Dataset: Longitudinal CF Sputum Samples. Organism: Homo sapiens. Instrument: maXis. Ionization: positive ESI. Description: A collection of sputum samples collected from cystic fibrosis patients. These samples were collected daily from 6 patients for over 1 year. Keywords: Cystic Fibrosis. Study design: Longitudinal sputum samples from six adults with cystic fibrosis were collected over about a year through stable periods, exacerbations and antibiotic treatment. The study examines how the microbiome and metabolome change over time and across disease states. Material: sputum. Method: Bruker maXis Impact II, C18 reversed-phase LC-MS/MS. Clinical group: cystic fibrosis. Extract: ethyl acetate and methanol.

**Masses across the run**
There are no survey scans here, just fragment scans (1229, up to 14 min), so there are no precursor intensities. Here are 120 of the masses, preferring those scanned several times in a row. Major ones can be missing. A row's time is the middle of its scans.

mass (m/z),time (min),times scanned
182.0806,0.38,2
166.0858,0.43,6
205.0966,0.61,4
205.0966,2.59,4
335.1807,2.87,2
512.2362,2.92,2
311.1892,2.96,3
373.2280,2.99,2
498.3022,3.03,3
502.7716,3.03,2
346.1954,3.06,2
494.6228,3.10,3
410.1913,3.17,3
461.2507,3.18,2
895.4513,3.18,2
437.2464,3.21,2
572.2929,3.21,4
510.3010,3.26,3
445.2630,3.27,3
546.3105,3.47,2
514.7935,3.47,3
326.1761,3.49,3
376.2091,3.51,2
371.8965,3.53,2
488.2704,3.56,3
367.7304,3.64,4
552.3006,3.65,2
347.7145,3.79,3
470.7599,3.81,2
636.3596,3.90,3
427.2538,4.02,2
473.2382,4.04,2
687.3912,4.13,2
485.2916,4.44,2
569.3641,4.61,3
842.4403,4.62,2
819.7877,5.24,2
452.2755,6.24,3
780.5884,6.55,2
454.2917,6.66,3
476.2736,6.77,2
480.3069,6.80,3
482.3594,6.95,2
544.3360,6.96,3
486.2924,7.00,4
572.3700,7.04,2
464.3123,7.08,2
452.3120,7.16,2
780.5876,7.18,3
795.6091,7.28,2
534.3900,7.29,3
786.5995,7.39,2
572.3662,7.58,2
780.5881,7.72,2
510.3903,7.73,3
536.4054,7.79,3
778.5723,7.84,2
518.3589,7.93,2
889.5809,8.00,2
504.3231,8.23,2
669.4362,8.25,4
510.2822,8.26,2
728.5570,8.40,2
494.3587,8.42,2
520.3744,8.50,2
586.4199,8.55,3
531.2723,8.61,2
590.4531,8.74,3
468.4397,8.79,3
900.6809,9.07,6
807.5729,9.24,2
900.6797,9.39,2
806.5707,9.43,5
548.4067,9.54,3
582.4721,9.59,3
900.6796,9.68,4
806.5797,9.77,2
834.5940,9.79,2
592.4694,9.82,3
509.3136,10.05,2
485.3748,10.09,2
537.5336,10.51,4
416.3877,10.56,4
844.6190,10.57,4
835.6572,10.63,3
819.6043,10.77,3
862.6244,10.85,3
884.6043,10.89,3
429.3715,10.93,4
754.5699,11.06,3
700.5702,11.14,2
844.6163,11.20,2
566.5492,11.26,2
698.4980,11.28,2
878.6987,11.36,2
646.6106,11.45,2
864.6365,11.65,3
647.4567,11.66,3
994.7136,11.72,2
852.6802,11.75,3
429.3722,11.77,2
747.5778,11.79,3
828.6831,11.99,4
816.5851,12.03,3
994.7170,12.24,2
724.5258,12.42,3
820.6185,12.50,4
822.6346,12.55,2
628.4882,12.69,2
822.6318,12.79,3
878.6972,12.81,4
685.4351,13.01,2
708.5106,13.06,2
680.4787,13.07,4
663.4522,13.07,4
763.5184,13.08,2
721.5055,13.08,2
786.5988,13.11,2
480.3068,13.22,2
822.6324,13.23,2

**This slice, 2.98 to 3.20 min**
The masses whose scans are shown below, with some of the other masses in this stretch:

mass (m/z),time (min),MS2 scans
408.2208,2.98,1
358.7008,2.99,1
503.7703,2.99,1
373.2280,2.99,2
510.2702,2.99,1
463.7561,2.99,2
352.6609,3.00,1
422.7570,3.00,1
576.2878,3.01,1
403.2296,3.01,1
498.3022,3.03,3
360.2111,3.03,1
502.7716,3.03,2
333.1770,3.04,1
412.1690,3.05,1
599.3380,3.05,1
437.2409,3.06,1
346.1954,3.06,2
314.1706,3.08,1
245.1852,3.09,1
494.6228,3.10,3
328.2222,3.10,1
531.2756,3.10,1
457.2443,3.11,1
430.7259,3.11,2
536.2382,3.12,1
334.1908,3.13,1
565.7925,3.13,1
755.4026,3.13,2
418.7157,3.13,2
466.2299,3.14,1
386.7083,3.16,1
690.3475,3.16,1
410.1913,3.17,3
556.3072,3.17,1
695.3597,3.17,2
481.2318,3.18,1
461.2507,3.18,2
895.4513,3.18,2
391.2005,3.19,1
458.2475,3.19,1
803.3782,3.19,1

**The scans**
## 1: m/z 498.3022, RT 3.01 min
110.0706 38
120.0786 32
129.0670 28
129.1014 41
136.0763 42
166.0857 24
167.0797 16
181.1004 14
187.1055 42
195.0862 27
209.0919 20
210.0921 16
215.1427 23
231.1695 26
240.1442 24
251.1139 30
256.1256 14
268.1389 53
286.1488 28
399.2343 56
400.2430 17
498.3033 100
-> Ion C22H40N7O6+, likely [M+H]+ of C22H39N7O6; structure open. A better scan would help confirm this. Confidence 0.90.
Peak formulas, by exact mass:
110.0706 C5H8N3+
129.1014 C6H13N2O+
136.0763 C8H10NO+
166.0857 C9H12NO2+
167.0797 C6H9N5O+•
181.1004 C14H13+
209.0919 C10H13N2O3+
215.1427 C15H19O+
231.1695 C11H23N2O3+
251.1139 C11H15N4O3+
268.1389 C11H18N5O3+
399.2343 C17H31N6O5+ (C5H9NO lost)
400.2430 C19H34N3O6+ (C3H6N4 lost)
498.3033 precursor
Chance of each structure for C22H39N7O6 [M+H]+:
CC(C)CC(NC(=O)C(CCCNC(=N)N)NC(=O)C1CCC(=O)N1)C(=O)NC(C(=O)O)C(C)C (in silico): 10%
CCC(C)C(NC(=O)C(CCCNC(=N)N)NC(=O)C1CCC(=O)N1)C(=O)NC(C(=O)O)C(C)C (in silico): 4%
none of these: 86%

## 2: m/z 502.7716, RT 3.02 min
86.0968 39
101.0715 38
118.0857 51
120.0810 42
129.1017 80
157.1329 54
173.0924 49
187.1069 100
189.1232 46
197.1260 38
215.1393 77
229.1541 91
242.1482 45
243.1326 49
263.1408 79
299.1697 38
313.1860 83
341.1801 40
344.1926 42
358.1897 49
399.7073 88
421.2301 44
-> Fragments with one fitting formula: 157.1329 C8H17N2O+, 129.1017 C6H13N2O+, 118.0857 C5H12NO2+.

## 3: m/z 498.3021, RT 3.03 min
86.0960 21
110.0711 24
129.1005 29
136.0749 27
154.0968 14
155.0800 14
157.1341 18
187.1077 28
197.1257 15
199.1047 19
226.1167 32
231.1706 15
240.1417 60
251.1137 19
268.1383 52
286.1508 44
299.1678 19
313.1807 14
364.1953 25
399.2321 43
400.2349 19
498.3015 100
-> Ion C22H40N7O6+, likely [M+H]+ of C22H39N7O6; structure open. A better scan would help confirm this. Confidence 0.90.
Peak formulas, by exact mass:
86.0960 C5H12N+
110.0711 C5H8N3+
136.0749 C8H10NO+
154.0968 C7H12N3O+
155.0800 C5H9N5O+•
187.1077 C8H15N2O3+
197.1257 C8H15N5O+•
226.1167 C8H14N6O2+•
231.1706 C11H23N2O3+
251.1137 C11H15N4O3+
286.1508 C11H20N5O4+
498.3015 precursor
Chance of each structure for C22H39N7O6 [M+H]+:
CC(C)CC(NC(=O)C(CCCNC(=N)N)NC(=O)C1CCC(=O)N1)C(=O)NC(C(=O)O)C(C)C (in silico): 10%
CCC(C)C(NC(=O)C(CCCNC(=N)N)NC(=O)C1CCC(=O)N1)C(=O)NC(C(=O)O)C(C)C (in silico): 4%
none of these: 86%

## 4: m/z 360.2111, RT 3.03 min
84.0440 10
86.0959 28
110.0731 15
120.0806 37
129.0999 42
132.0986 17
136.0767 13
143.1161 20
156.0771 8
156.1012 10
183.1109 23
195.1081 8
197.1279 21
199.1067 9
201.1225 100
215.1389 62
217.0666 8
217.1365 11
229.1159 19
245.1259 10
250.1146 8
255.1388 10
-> Ion C16H30N3O6+, likely [M+H]+ of C16H29N3O6; structure open. A better scan would help confirm this. Confidence 0.80.
Peak formulas, by exact mass:
84.0440 C4H6NO+
86.0959 C5H12N+
120.0806 C8H10N+
156.0771 C6H10N3O2+
156.1012 C8H14NO2+
197.1279 C10H17N2O2+ (C6H13NO4 lost)
199.1067 C9H15N2O3+ (C7H15NO3 lost)
201.1225 C9H17N2O3+ (C7H13NO3 lost)
215.1389 C10H19N2O3+ (C6H11NO3 lost)
Chance of each structure for C16H29N3O6 [M+H]+:
Glu-Val-Leu, CC(C)CC(NC(=O)C(NC(=O)C(N)CCC(=O)O)C(C)C)C(=O)O: 8%
Glu-Leu-Val, CC(C)CC(NC(=O)C(N)CCC(=O)O)C(=O)NC(C(=O)O)C(C)C: 7%
Glu-Val-Ile, CCC(C)C(NC(=O)C(NC(=O)C(N)CCC(=O)O)C(C)C)C(=O)O: 3%
Glu-Ile-Val, CCC(C)C(NC(=O)C(N)CCC(=O)O)C(=O)NC(C(=O)O)C(C)C: 3%
none of these: 79%

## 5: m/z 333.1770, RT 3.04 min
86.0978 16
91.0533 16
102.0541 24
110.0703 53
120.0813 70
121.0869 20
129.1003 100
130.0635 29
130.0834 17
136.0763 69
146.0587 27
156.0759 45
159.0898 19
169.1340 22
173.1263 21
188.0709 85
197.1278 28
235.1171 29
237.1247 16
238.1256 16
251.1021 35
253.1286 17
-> Ion formula probably C16H26N2NaO4+. A better scan would help confirm this.

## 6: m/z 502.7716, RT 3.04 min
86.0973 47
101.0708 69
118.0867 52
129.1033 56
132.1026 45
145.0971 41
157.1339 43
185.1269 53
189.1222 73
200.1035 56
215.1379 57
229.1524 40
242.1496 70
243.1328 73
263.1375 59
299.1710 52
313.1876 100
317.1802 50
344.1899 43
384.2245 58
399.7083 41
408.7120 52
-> Fragments with one fitting formula: 145.0971 C6H13N2O2+, 101.0708 C4H9N2O+.

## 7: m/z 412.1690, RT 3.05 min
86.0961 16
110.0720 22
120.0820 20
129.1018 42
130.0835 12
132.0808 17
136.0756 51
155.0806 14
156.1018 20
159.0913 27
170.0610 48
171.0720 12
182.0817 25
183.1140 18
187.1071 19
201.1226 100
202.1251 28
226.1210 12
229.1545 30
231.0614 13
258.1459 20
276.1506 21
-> Fragments with one fitting formula: 159.0913 C10H11N2+, 156.1018 C8H14NO2+, 155.0806 C7H11N2O2+, 136.0756 C8H10NO+, 132.0808 C9H10N+, 129.1018 C6H13N2O+, 86.0961 C5H12N+.

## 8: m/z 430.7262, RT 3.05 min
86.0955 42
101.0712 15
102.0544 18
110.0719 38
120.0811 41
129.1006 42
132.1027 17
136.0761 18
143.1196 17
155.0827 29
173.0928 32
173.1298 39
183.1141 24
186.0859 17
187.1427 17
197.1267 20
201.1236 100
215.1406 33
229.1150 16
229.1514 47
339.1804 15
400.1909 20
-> Fragments with one fitting formula: 102.0544 C4H8NO2+, 101.0712 C4H9N2O+.

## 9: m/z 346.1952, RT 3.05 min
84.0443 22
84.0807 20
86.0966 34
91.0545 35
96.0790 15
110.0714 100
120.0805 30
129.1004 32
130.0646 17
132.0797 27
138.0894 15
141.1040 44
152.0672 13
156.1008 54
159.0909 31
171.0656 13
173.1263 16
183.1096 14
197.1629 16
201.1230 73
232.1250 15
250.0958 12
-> Ion C15H28N3O6+, likely [M+H]+ of C15H27N3O6; structure open. A better scan would help confirm this. Confidence 0.88.
Peak formulas, by exact mass:
84.0443 C4H6NO+
84.0807 C5H10N+
86.0966 C5H12N+
91.0545 C7H7+
110.0714 C5H8N3+
120.0805 C8H10N+
130.0646 C9H8N+
132.0797 C9H10N+
156.1008 C8H14NO2+ (C7H14N2O4 lost)
159.0909 C10H11N2+
171.0656 C8H11O4+ (C7H17N3O2 lost)
201.1230 C9H17N2O3+ (C6H11NO3 lost)
Chance of each structure for C15H27N3O6 [M+H]+:
Asp-Ile-Val, CCC(C)C(NC(=O)C(N)CC(=O)O)C(=O)NC(C(=O)O)C(C)C: 12%
Asp-Leu-Val, CC(C)CC(NC(=O)C(N)CC(=O)O)C(=O)NC(C(=O)O)C(C)C: 10%
none of these: 78%

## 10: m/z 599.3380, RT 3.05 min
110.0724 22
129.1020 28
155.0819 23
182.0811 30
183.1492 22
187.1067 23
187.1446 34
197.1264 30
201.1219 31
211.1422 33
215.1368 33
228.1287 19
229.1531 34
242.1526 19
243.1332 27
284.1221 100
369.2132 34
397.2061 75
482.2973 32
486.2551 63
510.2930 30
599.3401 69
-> Ion C27H47N6O9+, likely [M+H]+ of C27H46N6O9; structure open. Confidence 0.75.
Peak formulas, by exact mass:
129.1020 C6H13N2O+
155.0819 C7H11N2O2+
182.0811 C9H12NO3+
183.1492 C10H19N2O+
187.1067 C8H15N2O3+
197.1264 C8H15N5O+•
201.1219 C9H17N2O3+
211.1422 C9H17N5O+•
228.1287 C5H18N5O5+
229.1531 C11H21N2O3+
242.1526 C16H20NO+
243.1332 C11H19N2O4+
284.1221 C10H16N6O4+•
397.2061 C18H29N4O6+
486.2551 C21H36N5O8+ (C6H11NO lost)
599.3401 precursor

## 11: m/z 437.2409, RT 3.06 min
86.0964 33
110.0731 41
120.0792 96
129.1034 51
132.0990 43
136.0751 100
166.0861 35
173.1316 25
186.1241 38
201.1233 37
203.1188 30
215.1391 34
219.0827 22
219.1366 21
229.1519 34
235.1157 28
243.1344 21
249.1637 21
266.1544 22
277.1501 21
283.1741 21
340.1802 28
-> Fragments with one fitting formula: 173.1316 C13H17+, 166.0861 C9H12NO2+, 136.0751 C8H10NO+, 86.0964 C5H12N+.

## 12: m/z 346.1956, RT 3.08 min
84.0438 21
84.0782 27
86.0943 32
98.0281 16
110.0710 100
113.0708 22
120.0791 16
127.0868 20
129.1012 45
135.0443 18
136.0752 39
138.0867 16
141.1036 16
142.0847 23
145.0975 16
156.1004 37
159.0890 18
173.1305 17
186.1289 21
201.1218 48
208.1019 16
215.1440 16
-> Ion C15H28N3O6+, likely [M+H]+ of C15H27N3O6; structure open. A better scan would help confirm this. Confidence 0.83.
Peak formulas, by exact mass:
84.0438 C4H6NO+
110.0710 C5H8N3+
113.0708 C5H9N2O+
127.0868 C6H11N2O+
129.1012 C6H13N2O+
135.0443 C8H7O2+
136.0752 C8H10NO+
138.0867 C3H12N3O3+
145.0975 C6H13N2O2+
201.1218 C9H17N2O3+ (C6H11NO3 lost)

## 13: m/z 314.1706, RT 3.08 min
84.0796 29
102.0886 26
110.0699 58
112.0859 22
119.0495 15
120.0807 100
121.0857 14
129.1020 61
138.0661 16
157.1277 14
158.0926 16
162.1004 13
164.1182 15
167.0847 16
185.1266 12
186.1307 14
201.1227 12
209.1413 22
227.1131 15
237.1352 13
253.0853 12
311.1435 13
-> Fragments with one fitting formula: 164.1182 C9H14N3+, 138.0661 C6H8N3O+, 129.1020 C6H13N2O+, 120.0807 C8H10N+.

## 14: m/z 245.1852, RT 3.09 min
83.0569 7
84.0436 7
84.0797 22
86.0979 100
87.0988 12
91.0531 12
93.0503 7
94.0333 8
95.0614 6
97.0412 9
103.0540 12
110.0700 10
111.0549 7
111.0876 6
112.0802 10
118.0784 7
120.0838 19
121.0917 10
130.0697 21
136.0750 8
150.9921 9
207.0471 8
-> Ion C12H25N2O3+, likely [M+H]+ of C12H24N2O3; structure open.

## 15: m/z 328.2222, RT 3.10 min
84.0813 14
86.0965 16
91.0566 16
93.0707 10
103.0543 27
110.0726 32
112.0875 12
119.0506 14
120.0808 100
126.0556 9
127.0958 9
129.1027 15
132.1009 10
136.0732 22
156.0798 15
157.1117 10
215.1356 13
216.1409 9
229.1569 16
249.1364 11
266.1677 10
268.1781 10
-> Tentatively Ile-Pro-Val, CCC(C)C(N)C(=O)N1CCCC1C(=O)NC(C(=O)O)C(C)C or a related isomer (C16H29N3O4, [M+H]+). A better scan would help confirm this. Confidence 0.52.
Peak formulas, by exact mass:
84.0813 C5H10N+
86.0965 C5H12N+
103.0543 C8H7+
112.0875 C5H10N3+
120.0808 C8H10N+
129.1027 C6H13N2O+ (C10H17NO3 lost)
132.1009 C6H14NO2+ (C10H16N2O2 lost)
156.0798 C11H10N+
229.1569 C14H19N3+•
268.1781 C14H24N2O3+•
Chance of each structure for C16H29N3O4 [M+H]+:
Ile-Pro-Val, CCC(C)C(N)C(=O)N1CCCC1C(=O)NC(C(=O)O)C(C)C: 25%
Leu-Pro-Val, CC(C)CC(N)C(=O)N1CCCC1C(=O)NC(C(=O)O)C(C)C: 11%
none of these: 64%

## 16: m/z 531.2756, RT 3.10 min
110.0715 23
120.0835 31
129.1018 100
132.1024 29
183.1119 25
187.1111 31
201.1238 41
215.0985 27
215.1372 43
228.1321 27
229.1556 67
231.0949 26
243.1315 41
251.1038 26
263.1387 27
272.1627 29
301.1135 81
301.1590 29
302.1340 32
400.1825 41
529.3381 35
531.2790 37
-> Fragments with one fitting formula: 129.1018 C6H13N2O+.

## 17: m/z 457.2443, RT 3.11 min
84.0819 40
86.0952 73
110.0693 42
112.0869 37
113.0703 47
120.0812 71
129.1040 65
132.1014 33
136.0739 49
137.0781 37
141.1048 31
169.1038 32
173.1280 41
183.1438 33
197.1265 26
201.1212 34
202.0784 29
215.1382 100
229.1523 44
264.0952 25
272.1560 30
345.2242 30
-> Fragments with one fitting formula: 173.1280 C8H17N2O2+, 132.1014 C6H14NO2+, 113.0703 C5H9N2O+, 112.0869 C5H10N3+.

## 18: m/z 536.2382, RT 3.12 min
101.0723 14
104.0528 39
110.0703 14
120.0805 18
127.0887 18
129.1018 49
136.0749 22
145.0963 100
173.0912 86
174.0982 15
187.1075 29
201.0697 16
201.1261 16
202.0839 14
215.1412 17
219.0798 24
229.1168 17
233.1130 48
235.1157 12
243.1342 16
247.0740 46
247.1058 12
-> Ion formula probably C21H38N5O9S+. Confidence 0.50.
Peak formulas, by exact mass:
104.0528 C4H10NS+
110.0703 C5H8N3+
120.0805 C8H10N+
129.1018 C6H13N2O+
136.0749 C8H10NO+
145.0963 C6H13N2O2+
173.0912 C7H13N2O3+
174.0982 C5H12N5O2+
187.1075 C8H15N2O3+
201.0697 C16H9+
201.1261 C14H17O+
215.1412 C13H17N3+•
229.1168 C10H17N2O4+
233.1130 C9H17N2O5+
247.1058 C11H13N5O2+•

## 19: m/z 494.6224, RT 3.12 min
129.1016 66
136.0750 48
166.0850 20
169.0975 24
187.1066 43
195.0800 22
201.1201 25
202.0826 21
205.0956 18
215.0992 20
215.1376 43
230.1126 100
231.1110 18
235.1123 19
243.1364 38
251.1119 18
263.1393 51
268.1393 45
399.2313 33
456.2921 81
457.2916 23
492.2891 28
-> Fragments with one fitting formula: 136.0750 C8H10NO+, 129.1016 C6H13N2O+.

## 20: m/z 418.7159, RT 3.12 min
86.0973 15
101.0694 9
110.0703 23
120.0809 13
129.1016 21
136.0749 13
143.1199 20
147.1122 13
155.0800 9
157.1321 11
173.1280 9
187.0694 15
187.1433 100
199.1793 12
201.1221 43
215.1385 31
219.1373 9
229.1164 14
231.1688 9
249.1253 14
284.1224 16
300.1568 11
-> Fragments with one fitting formula: 173.1280 C8H17N2O2+, 147.1122 C6H15N2O2+, 136.0749 C8H10NO+, 129.1016 C6H13N2O+, 120.0809 C8H10N+.

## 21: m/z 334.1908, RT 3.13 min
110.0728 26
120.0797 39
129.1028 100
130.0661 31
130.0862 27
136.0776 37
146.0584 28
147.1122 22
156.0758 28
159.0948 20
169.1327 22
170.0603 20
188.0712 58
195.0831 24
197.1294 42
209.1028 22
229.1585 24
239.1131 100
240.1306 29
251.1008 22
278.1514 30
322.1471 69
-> Fragments with one fitting formula: 169.1327 C9H17N2O+, 156.0758 C6H10N3O2+, 147.1122 C6H15N2O2+, 130.0862 C6H12NO2+.

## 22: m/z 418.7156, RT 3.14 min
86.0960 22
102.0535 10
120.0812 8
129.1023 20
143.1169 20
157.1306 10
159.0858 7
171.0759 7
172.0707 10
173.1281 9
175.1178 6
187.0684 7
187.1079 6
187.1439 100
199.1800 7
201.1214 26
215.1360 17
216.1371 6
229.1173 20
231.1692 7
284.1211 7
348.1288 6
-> Fragments with one fitting formula: 173.1281 C8H17N2O2+, 172.0707 C6H10N3O3+, 171.0759 C7H11N2O3+, 129.1023 C6H13N2O+, 86.0960 C5H12N+.

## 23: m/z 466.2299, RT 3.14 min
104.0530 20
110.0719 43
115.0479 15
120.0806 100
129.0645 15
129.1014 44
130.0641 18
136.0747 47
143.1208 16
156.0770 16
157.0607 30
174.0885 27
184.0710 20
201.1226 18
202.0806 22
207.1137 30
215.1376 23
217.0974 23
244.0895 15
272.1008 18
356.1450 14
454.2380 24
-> Ion formula probably C21H32N5O7+. A better scan would help confirm this. Confidence 0.68.
Peak formulas, by exact mass:
120.0806 C8H10N+
129.1014 C6H13N2O+
130.0641 C9H8N+
136.0747 C8H10NO+
156.0770 C6H10N3O2+
157.0607 C6H9N2O3+
201.1226 C9H17N2O3+
215.1376 C10H19N2O3+
217.0974 C12H13N2O2+
356.1450 C15H22N3O7+ (C6H10N2 lost)
Chance of each structure for C21H31N5O7 [M+H]+:
CC(C)C(NC(=O)C(Cc1ccccc1)NC(=O)C(CO)NC(=O)C(N)CC(N)=O)C(=O)O (in silico): 10%
none of these: 90%

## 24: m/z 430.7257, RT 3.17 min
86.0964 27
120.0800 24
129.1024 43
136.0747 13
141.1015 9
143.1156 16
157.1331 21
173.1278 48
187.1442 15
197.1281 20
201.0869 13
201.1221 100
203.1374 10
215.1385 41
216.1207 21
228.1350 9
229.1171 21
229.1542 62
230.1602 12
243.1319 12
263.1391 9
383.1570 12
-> Fragments with one fitting formula: 173.1278 C8H17N2O2+, 157.1331 C8H17N2O+, 141.1015 C7H13N2O+, 129.1024 C6H13N2O+, 120.0800 C8H10N+, 86.0964 C5H12N+.

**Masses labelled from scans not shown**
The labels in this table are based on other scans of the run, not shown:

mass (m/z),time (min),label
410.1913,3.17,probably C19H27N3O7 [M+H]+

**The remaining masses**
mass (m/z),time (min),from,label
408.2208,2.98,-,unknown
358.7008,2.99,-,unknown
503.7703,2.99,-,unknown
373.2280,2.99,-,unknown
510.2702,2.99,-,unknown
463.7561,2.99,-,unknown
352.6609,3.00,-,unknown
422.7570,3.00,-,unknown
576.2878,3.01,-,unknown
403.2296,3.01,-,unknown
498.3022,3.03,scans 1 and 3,probably C22H39N7O6 [M+H]+
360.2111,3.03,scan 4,probably C16H29N3O6 [M+H]+
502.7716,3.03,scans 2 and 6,unknown
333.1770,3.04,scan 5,tentatively C16H26N2NaO4+
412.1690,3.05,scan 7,unknown
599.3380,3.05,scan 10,probably C27H46N6O9 [M+H]+
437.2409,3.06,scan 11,unknown
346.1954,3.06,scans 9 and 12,probably C15H27N3O6 [M+H]+
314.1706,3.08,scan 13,unknown
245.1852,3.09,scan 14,probably C12H24N2O3 [M+H]+
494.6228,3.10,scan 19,unknown
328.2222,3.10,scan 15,"tentatively Ile-Pro-Val or an isomer, C16H29N3O4 [M+H]+"
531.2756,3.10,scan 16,unknown
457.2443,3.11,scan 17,unknown
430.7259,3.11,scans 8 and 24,unknown
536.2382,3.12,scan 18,tentatively C21H38N5O9S+
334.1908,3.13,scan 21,unknown
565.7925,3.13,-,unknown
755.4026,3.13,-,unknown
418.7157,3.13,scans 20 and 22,unknown
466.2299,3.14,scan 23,tentatively C21H32N5O7+
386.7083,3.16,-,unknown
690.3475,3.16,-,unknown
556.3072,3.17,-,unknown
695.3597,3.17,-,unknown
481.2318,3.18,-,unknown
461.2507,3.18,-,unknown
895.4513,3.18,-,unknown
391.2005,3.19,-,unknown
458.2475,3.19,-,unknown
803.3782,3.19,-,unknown